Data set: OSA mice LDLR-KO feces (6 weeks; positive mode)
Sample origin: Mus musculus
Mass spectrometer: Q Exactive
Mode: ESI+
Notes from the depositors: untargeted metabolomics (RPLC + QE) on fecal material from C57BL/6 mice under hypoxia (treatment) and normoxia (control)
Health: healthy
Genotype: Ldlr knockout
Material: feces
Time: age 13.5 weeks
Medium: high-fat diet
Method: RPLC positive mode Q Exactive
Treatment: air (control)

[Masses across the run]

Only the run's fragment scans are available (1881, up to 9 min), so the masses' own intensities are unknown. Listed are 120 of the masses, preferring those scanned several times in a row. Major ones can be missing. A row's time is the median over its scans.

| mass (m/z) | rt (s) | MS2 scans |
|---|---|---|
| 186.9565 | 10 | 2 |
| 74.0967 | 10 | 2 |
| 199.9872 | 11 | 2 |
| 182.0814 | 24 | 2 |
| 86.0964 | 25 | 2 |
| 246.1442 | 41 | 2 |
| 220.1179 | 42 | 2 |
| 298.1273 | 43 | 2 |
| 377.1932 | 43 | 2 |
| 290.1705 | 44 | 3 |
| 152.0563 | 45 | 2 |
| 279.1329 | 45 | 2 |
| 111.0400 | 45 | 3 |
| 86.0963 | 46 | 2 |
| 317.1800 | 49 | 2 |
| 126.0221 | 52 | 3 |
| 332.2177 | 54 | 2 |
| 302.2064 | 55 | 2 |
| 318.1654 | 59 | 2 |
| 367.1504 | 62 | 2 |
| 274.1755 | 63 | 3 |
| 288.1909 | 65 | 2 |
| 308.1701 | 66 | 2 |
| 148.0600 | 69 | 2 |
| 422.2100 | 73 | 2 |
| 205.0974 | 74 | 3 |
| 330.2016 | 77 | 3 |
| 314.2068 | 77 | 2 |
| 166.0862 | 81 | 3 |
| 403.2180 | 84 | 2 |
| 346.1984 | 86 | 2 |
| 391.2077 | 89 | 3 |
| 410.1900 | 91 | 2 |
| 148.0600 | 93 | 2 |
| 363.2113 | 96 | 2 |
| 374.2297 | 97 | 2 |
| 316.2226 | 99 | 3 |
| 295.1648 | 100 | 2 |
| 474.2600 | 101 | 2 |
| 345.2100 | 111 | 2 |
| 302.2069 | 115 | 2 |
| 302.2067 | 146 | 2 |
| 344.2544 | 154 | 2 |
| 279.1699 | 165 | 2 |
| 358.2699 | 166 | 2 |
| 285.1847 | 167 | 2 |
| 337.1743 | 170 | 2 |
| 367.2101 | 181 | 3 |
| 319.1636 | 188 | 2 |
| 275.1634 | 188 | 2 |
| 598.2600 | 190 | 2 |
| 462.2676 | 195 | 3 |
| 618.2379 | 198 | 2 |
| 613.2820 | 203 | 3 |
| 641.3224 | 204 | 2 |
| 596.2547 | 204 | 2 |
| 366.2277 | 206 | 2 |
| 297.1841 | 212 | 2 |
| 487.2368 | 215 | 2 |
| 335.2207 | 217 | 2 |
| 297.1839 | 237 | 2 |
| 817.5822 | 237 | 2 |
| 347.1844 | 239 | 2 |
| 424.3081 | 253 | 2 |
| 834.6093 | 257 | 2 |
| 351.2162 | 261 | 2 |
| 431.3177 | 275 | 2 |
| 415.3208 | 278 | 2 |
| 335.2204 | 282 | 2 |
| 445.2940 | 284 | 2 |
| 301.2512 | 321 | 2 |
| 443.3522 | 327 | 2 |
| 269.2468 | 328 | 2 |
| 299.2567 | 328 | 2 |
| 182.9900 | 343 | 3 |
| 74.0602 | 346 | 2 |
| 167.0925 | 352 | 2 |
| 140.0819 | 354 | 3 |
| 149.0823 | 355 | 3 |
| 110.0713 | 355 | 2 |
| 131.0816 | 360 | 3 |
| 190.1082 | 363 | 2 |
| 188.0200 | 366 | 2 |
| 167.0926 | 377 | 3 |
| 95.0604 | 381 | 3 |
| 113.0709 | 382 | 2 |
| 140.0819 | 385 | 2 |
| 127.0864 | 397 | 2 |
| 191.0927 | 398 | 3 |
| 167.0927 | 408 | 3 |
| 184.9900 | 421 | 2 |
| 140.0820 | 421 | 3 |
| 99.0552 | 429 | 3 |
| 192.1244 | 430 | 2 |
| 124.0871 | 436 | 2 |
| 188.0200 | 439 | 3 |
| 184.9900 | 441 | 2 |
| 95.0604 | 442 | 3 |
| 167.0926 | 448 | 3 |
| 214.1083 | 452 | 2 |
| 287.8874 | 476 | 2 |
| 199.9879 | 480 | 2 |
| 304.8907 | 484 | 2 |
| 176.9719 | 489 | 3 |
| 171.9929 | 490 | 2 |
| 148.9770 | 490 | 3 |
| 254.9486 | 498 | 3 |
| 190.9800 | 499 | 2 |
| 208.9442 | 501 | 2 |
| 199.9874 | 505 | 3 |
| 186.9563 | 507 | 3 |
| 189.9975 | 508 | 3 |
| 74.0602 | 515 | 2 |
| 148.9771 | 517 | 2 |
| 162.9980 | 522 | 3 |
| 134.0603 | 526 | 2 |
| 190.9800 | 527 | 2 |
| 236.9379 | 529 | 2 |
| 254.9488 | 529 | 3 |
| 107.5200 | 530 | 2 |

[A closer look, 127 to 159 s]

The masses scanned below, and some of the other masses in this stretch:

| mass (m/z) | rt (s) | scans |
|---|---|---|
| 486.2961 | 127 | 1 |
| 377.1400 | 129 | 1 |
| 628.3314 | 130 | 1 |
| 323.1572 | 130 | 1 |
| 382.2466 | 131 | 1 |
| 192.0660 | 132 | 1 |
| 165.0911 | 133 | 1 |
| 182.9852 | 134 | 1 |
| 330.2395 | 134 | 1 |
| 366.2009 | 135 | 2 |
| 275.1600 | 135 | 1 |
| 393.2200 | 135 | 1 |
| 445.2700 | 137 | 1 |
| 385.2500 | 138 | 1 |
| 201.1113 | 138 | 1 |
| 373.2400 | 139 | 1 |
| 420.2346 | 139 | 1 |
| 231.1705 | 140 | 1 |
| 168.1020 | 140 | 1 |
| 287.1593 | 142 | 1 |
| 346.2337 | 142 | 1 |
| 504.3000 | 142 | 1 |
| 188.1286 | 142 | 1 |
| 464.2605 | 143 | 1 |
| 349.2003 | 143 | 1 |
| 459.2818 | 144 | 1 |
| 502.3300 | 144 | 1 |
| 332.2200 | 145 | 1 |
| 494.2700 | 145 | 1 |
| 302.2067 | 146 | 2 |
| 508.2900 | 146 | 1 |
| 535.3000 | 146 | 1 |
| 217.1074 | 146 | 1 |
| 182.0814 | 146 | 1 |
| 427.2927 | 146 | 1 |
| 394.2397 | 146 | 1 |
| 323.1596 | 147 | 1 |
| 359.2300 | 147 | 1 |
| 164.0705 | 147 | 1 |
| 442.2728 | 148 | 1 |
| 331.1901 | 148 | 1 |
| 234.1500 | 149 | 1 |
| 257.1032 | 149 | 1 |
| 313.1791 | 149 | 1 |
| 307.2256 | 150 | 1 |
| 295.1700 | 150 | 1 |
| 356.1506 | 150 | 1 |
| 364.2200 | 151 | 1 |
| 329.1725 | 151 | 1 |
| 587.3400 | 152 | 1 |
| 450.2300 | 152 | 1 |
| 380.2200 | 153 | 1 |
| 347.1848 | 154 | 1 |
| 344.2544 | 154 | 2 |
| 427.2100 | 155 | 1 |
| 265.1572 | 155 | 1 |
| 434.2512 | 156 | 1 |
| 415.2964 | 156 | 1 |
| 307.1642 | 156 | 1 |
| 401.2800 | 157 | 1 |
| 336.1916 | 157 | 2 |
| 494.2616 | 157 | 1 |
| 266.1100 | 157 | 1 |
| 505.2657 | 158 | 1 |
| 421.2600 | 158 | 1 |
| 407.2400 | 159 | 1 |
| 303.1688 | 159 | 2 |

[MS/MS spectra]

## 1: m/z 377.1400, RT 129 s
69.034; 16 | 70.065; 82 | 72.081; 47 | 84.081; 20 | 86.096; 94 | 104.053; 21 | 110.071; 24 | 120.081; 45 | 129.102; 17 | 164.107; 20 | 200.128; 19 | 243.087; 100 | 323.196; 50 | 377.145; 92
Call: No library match. No formula scored well. Fragments with one fitting formula: 120.081 C8H10N+, 86.096 C5H12N+, 84.081 C5H10N+, 72.081 C4H10N+, 70.065 C4H8N+. Often a marker: 120.081 (phenylalanine immonium), 86.096 (leucine or isoleucine immonium), 84.081 (lysine or pipecolate immonium); isomers are possible.

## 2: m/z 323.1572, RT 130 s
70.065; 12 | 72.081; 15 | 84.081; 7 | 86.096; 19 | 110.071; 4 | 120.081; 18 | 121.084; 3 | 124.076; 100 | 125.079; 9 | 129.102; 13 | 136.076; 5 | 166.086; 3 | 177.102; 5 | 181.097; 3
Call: Ion formula probably C16H23N2O5+. Estimated probability 0.70.
Annotated peaks:
- 177.102 C10H13N2O+
- 136.076 C8H10NO+
- 129.102 C6H13N2O+
- 124.076 C7H10NO+
- 120.081 C8H10N+
- 86.096 C5H12N+
- 84.081 C5H10N+
- 72.081 C4H10N+
- 70.065 C4H8N+

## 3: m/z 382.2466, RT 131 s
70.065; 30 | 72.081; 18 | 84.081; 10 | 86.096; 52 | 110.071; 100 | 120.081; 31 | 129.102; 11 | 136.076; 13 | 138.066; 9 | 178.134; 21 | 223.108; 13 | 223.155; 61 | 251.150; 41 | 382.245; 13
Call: [M+H]+ of C18H31N5O4; a weak lead is CCC(C)C(NC(=O)C(Cc1cnc[nH]1)NC(=O)C(N)CC(C)C)C(=O)O or something close to it. Estimated probability 0.52. Likely class: Polypeptides.
Annotated peaks:
- 382.245 precursor
- 251.150 C12H19N4O2+
- 223.155 C11H19N4O+
- 223.108 C11H15N2O3+
- 178.134 C10H16N3+
- 138.066 C6H8N3O+
- 136.076 C8H10NO+
- 129.102 C6H13N2O+
- 120.081 C8H10N+
- 110.071 C5H8N3+
- 86.096 C5H12N+
- 84.081 C5H10N+
- 72.081 C4H10N+
- 70.065 C4H8N+

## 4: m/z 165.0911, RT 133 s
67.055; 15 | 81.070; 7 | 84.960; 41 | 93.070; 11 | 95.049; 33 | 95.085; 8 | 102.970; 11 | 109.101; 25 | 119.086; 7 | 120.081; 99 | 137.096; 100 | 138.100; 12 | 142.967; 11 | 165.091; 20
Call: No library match. No formula scored well. Precursor loses CO to 137.096. Fragments with one fitting formula: 120.081 C8H10N+, 119.086 C9H11+, 109.101 C8H13+, 95.085 C7H11+, 93.070 C7H9+, 81.070 C6H9+, 67.055 C5H7+. Often a marker: 120.081 (phenylalanine immonium); isomers are possible.

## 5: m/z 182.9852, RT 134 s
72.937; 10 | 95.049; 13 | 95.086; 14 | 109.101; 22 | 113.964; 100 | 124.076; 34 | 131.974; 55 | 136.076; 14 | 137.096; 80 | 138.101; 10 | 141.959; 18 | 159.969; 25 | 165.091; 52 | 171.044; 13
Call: Reads as inorganic or metal-containing ion. This scan alone may not settle the call. Estimated probability 0.78.

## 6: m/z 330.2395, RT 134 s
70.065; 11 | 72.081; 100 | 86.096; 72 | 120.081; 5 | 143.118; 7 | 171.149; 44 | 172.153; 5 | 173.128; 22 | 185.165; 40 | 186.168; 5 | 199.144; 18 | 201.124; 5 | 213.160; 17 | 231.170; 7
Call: [M+H]+ of C16H31N3O4; a weak lead is Val-Val-Ile, CCC(C)C(NC(=O)C(NC(=O)C(N)C(C)C)C(C)C)C(=O)O or something close to it. Estimated probability 0.52.
Structure candidates for C16H31N3O4 [M+H]+, most likely first:
- Val-Val-Ile, CCC(C)C(NC(=O)C(NC(=O)C(N)C(C)C)C(C)C)C(=O)O, p=0.21
- Val-Ile-Val, CCC(C)C(NC(=O)C(N)C(C)C)C(=O)NC(C(=O)O)C(C)C, p=0.13
- other, p=0.66
Annotated peaks:
- 231.170 C11H23N2O3+
- 213.160 C11H21N2O2+
- 201.124 C9H17N2O3+
- 199.144 C10H19N2O2+
- 185.165 C10H21N2O+
- 173.128 C8H17N2O2+
- 171.149 C9H19N2O+
- 143.118 C7H15N2O+
- 120.081 C8H10N+
- 86.096 C5H12N+
- 72.081 C4H10N+
- 70.065 C4H8N+

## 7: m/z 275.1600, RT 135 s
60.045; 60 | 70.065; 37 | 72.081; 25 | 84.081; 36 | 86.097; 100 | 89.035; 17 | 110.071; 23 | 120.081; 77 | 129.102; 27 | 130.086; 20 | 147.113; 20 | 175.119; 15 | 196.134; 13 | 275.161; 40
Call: C12H23N2O5+; most likely C12H22N2O5 as [M+H]+. No structure assigned. Estimated probability 0.81.
Annotated peaks:
- 275.161 precursor
- 196.134 C11H18NO2+
- 147.113 C6H15N2O2+
- 130.086 C6H12NO2+
- 129.102 C6H13N2O+
- 120.081 C8H10N+
- 89.035 C2H5N2O2+
- 86.097 C5H12N+
- 84.081 C5H10N+
- 72.081 C4H10N+
- 70.065 C4H8N+
- 60.045 C2H6NO+

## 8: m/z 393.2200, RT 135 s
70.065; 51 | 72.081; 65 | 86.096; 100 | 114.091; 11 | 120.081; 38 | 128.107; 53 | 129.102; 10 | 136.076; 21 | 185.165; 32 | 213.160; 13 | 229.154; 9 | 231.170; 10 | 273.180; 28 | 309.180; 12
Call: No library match. No formula scored well. Fragments with one fitting formula: 120.081 C8H10N+, 86.096 C5H12N+, 72.081 C4H10N+, 70.065 C4H8N+. Often a marker: 120.081 (phenylalanine immonium), 86.096 (leucine or isoleucine immonium), 70.065 (proline immonium); isomers are possible.

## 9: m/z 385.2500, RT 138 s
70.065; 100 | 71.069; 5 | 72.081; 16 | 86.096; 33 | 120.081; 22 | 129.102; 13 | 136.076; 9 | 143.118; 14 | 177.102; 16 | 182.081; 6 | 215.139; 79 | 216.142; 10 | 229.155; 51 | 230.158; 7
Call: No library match. Tentative formulas, best first: C23H33N2O3+, score 0.12. Fragments with one fitting formula: 120.081 C8H10N+, 86.096 C5H12N+, 72.081 C4H10N+, 70.065 C4H8N+. Often a marker: 120.081 (phenylalanine immonium), 86.096 (leucine or isoleucine immonium), 70.065 (proline immonium); isomers are possible.

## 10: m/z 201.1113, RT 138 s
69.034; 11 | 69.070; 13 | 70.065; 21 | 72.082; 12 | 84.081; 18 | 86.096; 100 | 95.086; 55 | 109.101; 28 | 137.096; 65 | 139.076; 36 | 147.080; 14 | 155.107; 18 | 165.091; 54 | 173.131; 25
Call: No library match. No formula scored well. Precursor loses 2 H2O to 165.091, CH2O2 to 155.107, 3 H2O to 147.080, CH2O2 + H2O to 137.096. Fragments with one fitting formula: 109.101 C8H13+, 95.086 C7H11+, 84.081 C5H10N+, 72.082 C4H10N+, 70.065 C4H8N+, 69.070 C5H9+. Often a marker: 84.081 (lysine or pipecolate immonium), 70.065 (proline immonium); isomers are possible.

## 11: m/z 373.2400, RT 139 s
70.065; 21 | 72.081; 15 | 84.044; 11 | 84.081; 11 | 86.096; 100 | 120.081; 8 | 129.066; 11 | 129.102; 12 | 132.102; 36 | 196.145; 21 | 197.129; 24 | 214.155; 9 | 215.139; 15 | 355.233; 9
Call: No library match. No formula scored well. Fragments with one fitting formula: 120.081 C8H10N+, 86.096 C5H12N+, 84.081 C5H10N+, 84.044 C4H6NO+, 72.081 C4H10N+, 70.065 C4H8N+. Often a marker: 86.096 (leucine or isoleucine immonium), 70.065 (proline immonium); isomers are possible.

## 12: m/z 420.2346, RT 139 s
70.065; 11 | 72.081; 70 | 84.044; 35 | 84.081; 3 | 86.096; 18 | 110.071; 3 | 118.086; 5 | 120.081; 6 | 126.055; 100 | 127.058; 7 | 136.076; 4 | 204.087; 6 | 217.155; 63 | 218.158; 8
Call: Ion formula probably C18H34N3O8+. Estimated probability 0.52.
Annotated peaks:
- 217.155 C10H21N2O3+
- 204.087 C8H14NO5+
- 126.055 C6H8NO2+
- 120.081 C8H10N+
- 118.086 C5H12NO2+
- 86.096 C5H12N+
- 84.044 C4H6NO+
- 72.081 C4H10N+
- 70.065 C4H8N+

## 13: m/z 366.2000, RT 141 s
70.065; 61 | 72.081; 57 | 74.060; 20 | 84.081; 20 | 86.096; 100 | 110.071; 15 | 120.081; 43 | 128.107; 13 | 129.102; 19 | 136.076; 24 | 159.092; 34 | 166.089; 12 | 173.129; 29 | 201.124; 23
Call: [M+H]+ of C18H27N3O5; a weak lead is Ser-Ile-Phe, CCC(C)C(NC(=O)C(N)CO)C(=O)NC(Cc1ccccc1)C(=O)O or something close to it. Estimated probability 0.51.
Annotated peaks:
- 201.124 C9H17N2O3+
- 173.129 C8H17N2O2+
- 159.092 C10H11N2+
- 136.076 C8H10NO+
- 129.102 C6H13N2O+
- 128.107 C7H14NO+
- 120.081 C8H10N+
- 110.071 C5H8N3+
- 86.096 C5H12N+
- 84.081 C5H10N+
- 74.060 C3H8NO+
- 72.081 C4H10N+
- 70.065 C4H8N+

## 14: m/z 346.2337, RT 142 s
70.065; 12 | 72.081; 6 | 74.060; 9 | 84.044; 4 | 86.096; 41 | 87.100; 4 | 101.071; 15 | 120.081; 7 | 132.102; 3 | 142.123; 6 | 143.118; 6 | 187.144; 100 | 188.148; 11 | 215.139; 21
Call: C16H32N3O5+; most likely C16H31N3O5 as [M+H]+. No structure assigned. Estimated probability 0.97.
Structure candidates for C16H31N3O5 [M+H]+, most likely first:
- Thr-Ile-Ile, CCC(C)C(NC(=O)C(NC(=O)C(N)C(C)O)C(C)CC)C(=O)O, p=0.13
- Thr-Ile-Leu, CCC(C)C(NC(=O)C(N)C(C)O)C(=O)NC(CC(C)C)C(=O)O, p=0.07
- Thr-Leu-Ile, CCC(C)C(NC(=O)C(CC(C)C)NC(=O)C(N)C(C)O)C(=O)O, p=0.05
- other, p=0.75
Annotated peaks:
- 215.139 C10H19N2O3+
- 187.144 C9H19N2O2+
- 143.118 C7H15N2O+
- 142.123 C8H16NO+
- 120.081 C8H10N+
- 101.071 C4H9N2O+
- 86.096 C5H12N+
- 74.060 C3H8NO+
- 72.081 C4H10N+
- 70.065 C4H8N+

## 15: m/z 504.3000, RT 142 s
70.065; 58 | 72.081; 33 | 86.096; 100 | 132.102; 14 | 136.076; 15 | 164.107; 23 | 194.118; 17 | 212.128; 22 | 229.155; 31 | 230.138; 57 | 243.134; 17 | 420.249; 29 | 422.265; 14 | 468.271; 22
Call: Ion formula probably C21H46NO12+. This spectrum alone may not be enough to confirm it. Estimated probability 0.58.
Annotated peaks:
- 230.138 C11H20NO4+
- 212.128 C11H18NO3+
- 194.118 C11H16NO2+
- 164.107 C10H14NO+

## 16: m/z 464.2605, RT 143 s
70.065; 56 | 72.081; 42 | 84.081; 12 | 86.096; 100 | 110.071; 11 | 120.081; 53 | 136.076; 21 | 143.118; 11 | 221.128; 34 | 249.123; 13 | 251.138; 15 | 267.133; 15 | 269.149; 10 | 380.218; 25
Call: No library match. No formula scored well. Fragments with one fitting formula: 120.081 C8H10N+, 86.096 C5H12N+, 84.081 C5H10N+, 72.081 C4H10N+, 70.065 C4H8N+. Often a marker: 120.081 (phenylalanine immonium), 86.096 (leucine or isoleucine immonium), 70.065 (proline immonium); isomers are possible.

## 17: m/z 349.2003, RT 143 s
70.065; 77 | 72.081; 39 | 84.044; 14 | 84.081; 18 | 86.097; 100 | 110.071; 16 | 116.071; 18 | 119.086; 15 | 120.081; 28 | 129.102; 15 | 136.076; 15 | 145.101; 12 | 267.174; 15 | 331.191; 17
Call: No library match. No formula scored well. Precursor loses H2O to 331.191. Fragments with one fitting formula: 145.101 C11H13+, 120.081 C8H10N+, 119.086 C9H11+, 116.071 C5H10NO2+, 86.097 C5H12N+, 84.081 C5H10N+, 84.044 C4H6NO+, 72.081 C4H10N+, 70.065 C4H8N+. Often a marker: 120.081 (phenylalanine immonium), 86.097 (leucine or isoleucine immonium), 84.081 (lysine or pipecolate immonium); isomers are possible.

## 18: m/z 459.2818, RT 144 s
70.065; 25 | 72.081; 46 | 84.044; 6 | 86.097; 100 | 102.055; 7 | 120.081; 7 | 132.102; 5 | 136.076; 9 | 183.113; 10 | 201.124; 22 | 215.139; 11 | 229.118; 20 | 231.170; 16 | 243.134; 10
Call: Ion formula probably C21H39N4O7+. Estimated probability 0.70.
Annotated peaks:
- 243.134 C11H19N2O4+
- 231.170 C11H23N2O3+
- 229.118 C10H17N2O4+
- 215.139 C10H19N2O3+
- 201.124 C9H17N2O3+
- 183.113 C9H15N2O2+
- 136.076 C8H10NO+
- 132.102 C6H14NO2+
- 120.081 C8H10N+
- 102.055 C4H8NO2+
- 86.097 C5H12N+
- 84.044 C4H6NO+
- 72.081 C4H10N+
- 70.065 C4H8N+

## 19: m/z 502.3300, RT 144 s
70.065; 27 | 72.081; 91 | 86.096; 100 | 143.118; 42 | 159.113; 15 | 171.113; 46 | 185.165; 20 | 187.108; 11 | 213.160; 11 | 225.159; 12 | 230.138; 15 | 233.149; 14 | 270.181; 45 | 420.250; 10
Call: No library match. Tentative formulas, best first: C25H48N3O5S+, score 0.09. Fragments with one fitting formula: 86.096 C5H12N+, 72.081 C4H10N+, 70.065 C4H8N+. Often a marker: 86.096 (leucine or isoleucine immonium), 70.065 (proline immonium); isomers are possible.

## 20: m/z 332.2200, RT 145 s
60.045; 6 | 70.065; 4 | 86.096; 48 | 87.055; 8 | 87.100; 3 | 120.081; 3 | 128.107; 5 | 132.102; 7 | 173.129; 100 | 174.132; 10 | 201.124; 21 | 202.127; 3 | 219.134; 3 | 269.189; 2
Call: C15H30N3O5+; most likely C15H29N3O5 as [M+H]+. No structure assigned. Estimated probability 0.98.
Structure candidates for C15H29N3O5 [M+H]+, most likely first:
- Ser-Ile-Ile, CCC(C)C(NC(=O)C(NC(=O)C(N)CO)C(C)CC)C(=O)O, p=0.16
- Ser-Ile-Leu, CCC(C)C(NC(=O)C(N)CO)C(=O)NC(CC(C)C)C(=O)O, p=0.10
- Ser-Leu-Leu, CC(C)CC(NC(=O)C(CC(C)C)NC(=O)C(N)CO)C(=O)O, p=0.04
- Ser-Leu-Ile, CCC(C)C(NC(=O)C(CC(C)C)NC(=O)C(N)CO)C(=O)O, p=0.04
- other, p=0.66
Annotated peaks:
- 201.124 C9H17N2O3+
- 173.129 C8H17N2O2+
- 132.102 C6H14NO2+
- 128.107 C7H14NO+
- 87.055 C3H7N2O+
- 86.096 C5H12N+
- 60.045 C2H6NO+

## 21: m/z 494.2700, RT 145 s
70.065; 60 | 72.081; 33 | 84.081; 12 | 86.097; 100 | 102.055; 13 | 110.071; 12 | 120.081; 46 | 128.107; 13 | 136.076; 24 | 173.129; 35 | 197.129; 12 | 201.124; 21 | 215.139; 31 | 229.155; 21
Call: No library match. No formula scored well. Fragments with one fitting formula: 120.081 C8H10N+, 102.055 C4H8NO2+, 86.097 C5H12N+, 84.081 C5H10N+, 72.081 C4H10N+, 70.065 C4H8N+. Often a marker: 120.081 (phenylalanine immonium), 86.097 (leucine or isoleucine immonium), 70.065 (proline immonium); isomers are possible.

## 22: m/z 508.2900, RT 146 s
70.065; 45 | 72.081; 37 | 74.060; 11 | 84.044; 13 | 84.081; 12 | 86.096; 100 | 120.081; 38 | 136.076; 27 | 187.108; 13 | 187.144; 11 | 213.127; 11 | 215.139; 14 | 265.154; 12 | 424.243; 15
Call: Ion formula probably C22H42N3O10+. This ion alone may not settle the call. Estimated probability 0.61.
Annotated peaks:
- 424.243 C21H34N3O6+
- 265.154 C14H21N2O3+
- 215.139 C10H19N2O3+
- 213.127 C15H17O+
- 187.144 C9H19N2O2+
- 187.108 C8H15N2O3+
- 136.076 C8H10NO+
- 120.081 C8H10N+
- 86.096 C5H12N+
- 84.081 C5H10N+
- 84.044 C4H6NO+
- 74.060 C3H8NO+
- 72.081 C4H10N+
- 70.065 C4H8N+

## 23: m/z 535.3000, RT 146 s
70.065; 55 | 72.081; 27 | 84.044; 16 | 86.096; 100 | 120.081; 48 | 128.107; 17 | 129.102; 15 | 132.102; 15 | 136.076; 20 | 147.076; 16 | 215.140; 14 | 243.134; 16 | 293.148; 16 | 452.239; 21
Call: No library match. No formula scored well. Fragments with one fitting formula: 120.081 C8H10N+, 86.096 C5H12N+, 84.044 C4H6NO+, 72.081 C4H10N+, 70.065 C4H8N+. Often a marker: 120.081 (phenylalanine immonium), 86.096 (leucine or isoleucine immonium), 84.044 (glutamate or glutamine fragment); isomers are possible.

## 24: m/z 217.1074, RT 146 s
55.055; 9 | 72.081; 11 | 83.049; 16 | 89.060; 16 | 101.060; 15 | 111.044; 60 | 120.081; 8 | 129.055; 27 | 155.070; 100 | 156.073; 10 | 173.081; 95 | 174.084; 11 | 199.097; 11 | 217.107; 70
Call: Tentatively Lactone G (AA-DEG), O=C1CCCCC(=O)OCCOCCO1 (C10H16O5, [M+H]+). Estimated probability 0.62.
Structure candidates for C10H16O5 [M+H]+, most likely first:
- Lactone G (AA-DEG), O=C1CCCCC(=O)OCCOCCO1, p=0.62
- other, p=0.38
Annotated peaks:
- 217.107 precursor
- 199.097 C10H15O4+
- 173.081 C8H13O4+
- 155.070 C8H11O3+
- 129.055 C6H9O3+
- 111.044 C6H7O2+
- 101.060 C5H9O2+
- 89.060 C4H9O2+
- 83.049 C5H7O+
- 55.055 C4H7+

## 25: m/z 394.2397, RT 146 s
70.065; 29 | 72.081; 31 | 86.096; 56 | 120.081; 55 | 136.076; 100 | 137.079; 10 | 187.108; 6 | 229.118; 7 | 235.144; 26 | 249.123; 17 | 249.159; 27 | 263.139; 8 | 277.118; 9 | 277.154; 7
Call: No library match. No formula scored well. Fragments with one fitting formula: 120.081 C8H10N+, 86.096 C5H12N+, 72.081 C4H10N+, 70.065 C4H8N+. Often a marker: 120.081 (phenylalanine immonium), 86.096 (leucine or isoleucine immonium), 70.065 (proline immonium); isomers are possible.

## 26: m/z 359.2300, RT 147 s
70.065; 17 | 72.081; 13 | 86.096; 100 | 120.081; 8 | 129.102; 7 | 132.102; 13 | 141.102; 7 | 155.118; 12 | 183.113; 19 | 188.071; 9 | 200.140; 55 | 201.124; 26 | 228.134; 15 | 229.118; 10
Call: [M+H]+ of C16H30N4O5; a weak lead is Asn-Leu-Ile, CCC(C)C(NC(=O)C(CC(C)C)NC(=O)C(N)CC(N)=O)C(=O)O or something close to it. Estimated probability 0.52.
Annotated peaks:
- 229.118 C10H17N2O4+
- 228.134 C10H18N3O3+
- 201.124 C9H17N2O3+
- 200.140 C9H18N3O2+
- 188.071 C11H10NO2+
- 183.113 C9H15N2O2+
- 155.118 C8H15N2O+
- 141.102 C7H13N2O+
- 132.102 C6H14NO2+
- 129.102 C6H13N2O+
- 120.081 C8H10N+
- 86.096 C5H12N+
- 72.081 C4H10N+
- 70.065 C4H8N+

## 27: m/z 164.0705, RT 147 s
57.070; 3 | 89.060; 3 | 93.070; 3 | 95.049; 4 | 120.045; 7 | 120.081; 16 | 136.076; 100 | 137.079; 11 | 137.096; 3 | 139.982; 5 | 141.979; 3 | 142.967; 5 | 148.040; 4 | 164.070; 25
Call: [M+H-H2O]+ of C9H11NO3; a weak lead is Tyrosine, NC(Cc1ccc(O)cc1)C(=O)O or something close to it. Estimated probability 0.57.
Structure candidates for C9H11NO3 [M+H-H2O]+, most likely first:
- Tyrosine, NC(Cc1ccc(O)cc1)C(=O)O, p=0.07
- 3-Hydroxyphenylalanine, NC(Cc1cccc(O)c1)C(=O)O, p=0.03
- other, p=0.90
Annotated peaks:
- 164.070 precursor
- 148.040 C8H6NO2+
- 136.076 C8H10NO+
- 120.081 C8H10N+
- 120.045 C7H6NO+

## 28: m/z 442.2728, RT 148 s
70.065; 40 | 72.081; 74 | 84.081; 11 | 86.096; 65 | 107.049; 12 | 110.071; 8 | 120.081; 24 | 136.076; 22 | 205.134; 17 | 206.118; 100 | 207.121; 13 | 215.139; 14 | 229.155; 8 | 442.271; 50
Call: C25H36N3O4+; most likely C25H35N3O4 as [M+H]+. No structure assigned. Estimated probability 0.84. Likely class: Phenols.
Structure candidates for C25H35N3O4 [M+H]+, most likely first:
- NCCCCN(CCCNC(=O)CCc1ccc(O)cc1)C(=O)CCc1ccc(O)cc1 (in silico), p=0.09
- O=C(CCc1ccc(O)cc1)NCCCCNCCCNC(=O)CCc1ccc(O)cc1 (in silico), p=0.05
- other, p=0.86
Annotated peaks:
- 442.271 precursor
- 229.155 C11H21N2O3+
- 215.139 C10H19N2O3+
- 206.118 C12H16NO2+
- 205.134 C12H17N2O+
- 136.076 C8H10NO+
- 120.081 C8H10N+
- 110.071 C5H8N3+
- 107.049 C7H7O+
- 86.096 C5H12N+
- 84.081 C5H10N+
- 72.081 C4H10N+
- 70.065 C4H8N+

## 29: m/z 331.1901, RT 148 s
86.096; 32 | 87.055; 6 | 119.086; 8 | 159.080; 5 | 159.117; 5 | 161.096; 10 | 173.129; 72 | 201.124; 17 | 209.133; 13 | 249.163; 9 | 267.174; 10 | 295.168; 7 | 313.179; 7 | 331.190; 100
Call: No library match. No formula scored well. Precursor loses CH2O2 + H2O to 267.174. Fragments with one fitting formula: 159.117 C12H15+, 119.086 C9H11+, 87.055 C3H7N2O+, 86.096 C5H12N+. Often a marker: 86.096 (leucine or isoleucine immonium); isomers are possible.

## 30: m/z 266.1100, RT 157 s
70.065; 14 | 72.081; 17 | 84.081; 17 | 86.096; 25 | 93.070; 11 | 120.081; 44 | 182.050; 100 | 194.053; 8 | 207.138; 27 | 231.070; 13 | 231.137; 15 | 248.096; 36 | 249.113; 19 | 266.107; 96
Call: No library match. No formula scored well. Fragments with one fitting formula: 86.096 C5H12N+, 84.081 C5H10N+, 72.081 C4H10N+, 70.065 C4H8N+. Often a marker: 86.096 (leucine or isoleucine immonium), 84.081 (lysine or pipecolate immonium); isomers are possible.

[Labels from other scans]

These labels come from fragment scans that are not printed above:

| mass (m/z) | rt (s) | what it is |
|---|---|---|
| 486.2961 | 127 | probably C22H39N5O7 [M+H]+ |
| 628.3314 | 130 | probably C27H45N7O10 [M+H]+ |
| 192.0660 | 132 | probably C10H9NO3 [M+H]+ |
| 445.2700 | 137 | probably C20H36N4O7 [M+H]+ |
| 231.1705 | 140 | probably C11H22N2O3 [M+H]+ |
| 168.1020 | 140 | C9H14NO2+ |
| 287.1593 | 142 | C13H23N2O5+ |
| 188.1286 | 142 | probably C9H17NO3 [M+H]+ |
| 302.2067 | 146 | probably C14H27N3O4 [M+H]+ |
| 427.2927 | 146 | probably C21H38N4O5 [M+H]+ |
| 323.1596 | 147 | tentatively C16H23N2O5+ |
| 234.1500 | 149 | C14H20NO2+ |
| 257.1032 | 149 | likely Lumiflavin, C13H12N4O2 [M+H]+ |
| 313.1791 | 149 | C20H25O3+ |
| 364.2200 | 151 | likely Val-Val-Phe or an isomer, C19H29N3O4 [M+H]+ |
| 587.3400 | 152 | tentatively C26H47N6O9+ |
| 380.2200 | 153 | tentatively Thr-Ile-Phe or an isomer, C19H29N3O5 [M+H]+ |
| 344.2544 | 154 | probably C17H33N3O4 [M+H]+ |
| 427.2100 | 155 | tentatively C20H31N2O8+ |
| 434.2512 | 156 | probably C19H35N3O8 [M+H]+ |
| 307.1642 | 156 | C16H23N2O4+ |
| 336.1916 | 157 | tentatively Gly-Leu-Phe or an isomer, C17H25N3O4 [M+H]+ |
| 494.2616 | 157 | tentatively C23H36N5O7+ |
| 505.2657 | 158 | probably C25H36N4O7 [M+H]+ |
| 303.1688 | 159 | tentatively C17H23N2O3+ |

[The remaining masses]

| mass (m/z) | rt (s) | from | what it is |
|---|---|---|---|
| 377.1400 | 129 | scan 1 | unassigned |
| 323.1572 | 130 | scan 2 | tentatively C16H23N2O5+ |
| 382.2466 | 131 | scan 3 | tentatively CCC(C)C(NC(=O)C(Cc1cnc[nH]1)NC(=O)C(N)CC(C)C)C(=O)O or an isomer, C18H31N5O4 [M+H]+ |
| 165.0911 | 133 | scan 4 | unassigned |
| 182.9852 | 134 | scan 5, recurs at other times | probably an inorganic or metal-containing ion (perhaps background, or a peak's tail) |
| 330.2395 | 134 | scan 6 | tentatively Val-Val-Ile or an isomer, C16H31N3O4 [M+H]+ |
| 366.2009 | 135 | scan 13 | tentatively Ser-Ile-Phe or an isomer, C18H27N3O5 [M+H]+ |
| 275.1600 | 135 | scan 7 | probably C12H22N2O5 [M+H]+ |
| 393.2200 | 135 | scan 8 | unassigned |
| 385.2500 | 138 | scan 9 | unassigned |
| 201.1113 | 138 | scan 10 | unassigned |
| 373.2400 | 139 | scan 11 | unassigned |
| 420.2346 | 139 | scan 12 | tentatively C18H34N3O8+ |
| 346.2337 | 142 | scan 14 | probably C16H31N3O5 [M+H]+ |
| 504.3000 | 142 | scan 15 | tentatively C21H46NO12+ |
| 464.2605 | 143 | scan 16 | unassigned |
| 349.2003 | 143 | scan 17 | unassigned |
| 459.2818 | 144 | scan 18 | tentatively C21H39N4O7+ |
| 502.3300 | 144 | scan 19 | unassigned |
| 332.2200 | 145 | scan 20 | probably C15H29N3O5 [M+H]+ |
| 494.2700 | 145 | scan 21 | unassigned |
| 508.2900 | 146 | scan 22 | tentatively C22H42N3O10+ |
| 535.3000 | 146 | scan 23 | unassigned |
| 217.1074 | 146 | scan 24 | tentatively Lactone G (AA-DEG), C10H16O5 [M+H]+, usually a lab contaminant |
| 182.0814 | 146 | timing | probably [M+H]+ of the molecule that gives 164.0705 (tentatively Tyrosine or an isomer) |
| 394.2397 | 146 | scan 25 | unassigned |
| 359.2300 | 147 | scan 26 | tentatively Asn-Leu-Ile or an isomer, C16H30N4O5 [M+H]+ |
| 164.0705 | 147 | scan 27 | tentatively Tyrosine or an isomer, C9H11NO3 [M+H-H2O]+ |
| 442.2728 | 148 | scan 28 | probably C25H35N3O4 [M+H]+ |
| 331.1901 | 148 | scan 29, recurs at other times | unassigned (perhaps background, or a peak's tail) |
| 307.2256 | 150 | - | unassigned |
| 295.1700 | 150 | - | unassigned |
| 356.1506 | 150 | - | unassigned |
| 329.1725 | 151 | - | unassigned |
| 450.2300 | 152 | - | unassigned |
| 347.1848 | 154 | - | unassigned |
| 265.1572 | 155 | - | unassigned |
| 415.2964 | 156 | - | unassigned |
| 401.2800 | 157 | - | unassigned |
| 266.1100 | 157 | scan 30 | unassigned |
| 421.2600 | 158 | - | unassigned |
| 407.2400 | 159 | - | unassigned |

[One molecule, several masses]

- At 147 s, 2 masses probably come from one molecule, tentatively Tyrosine or an isomer (C9H11NO3): 164.0705 [M+H-H2O]+ and 182.0814 [M+H]+.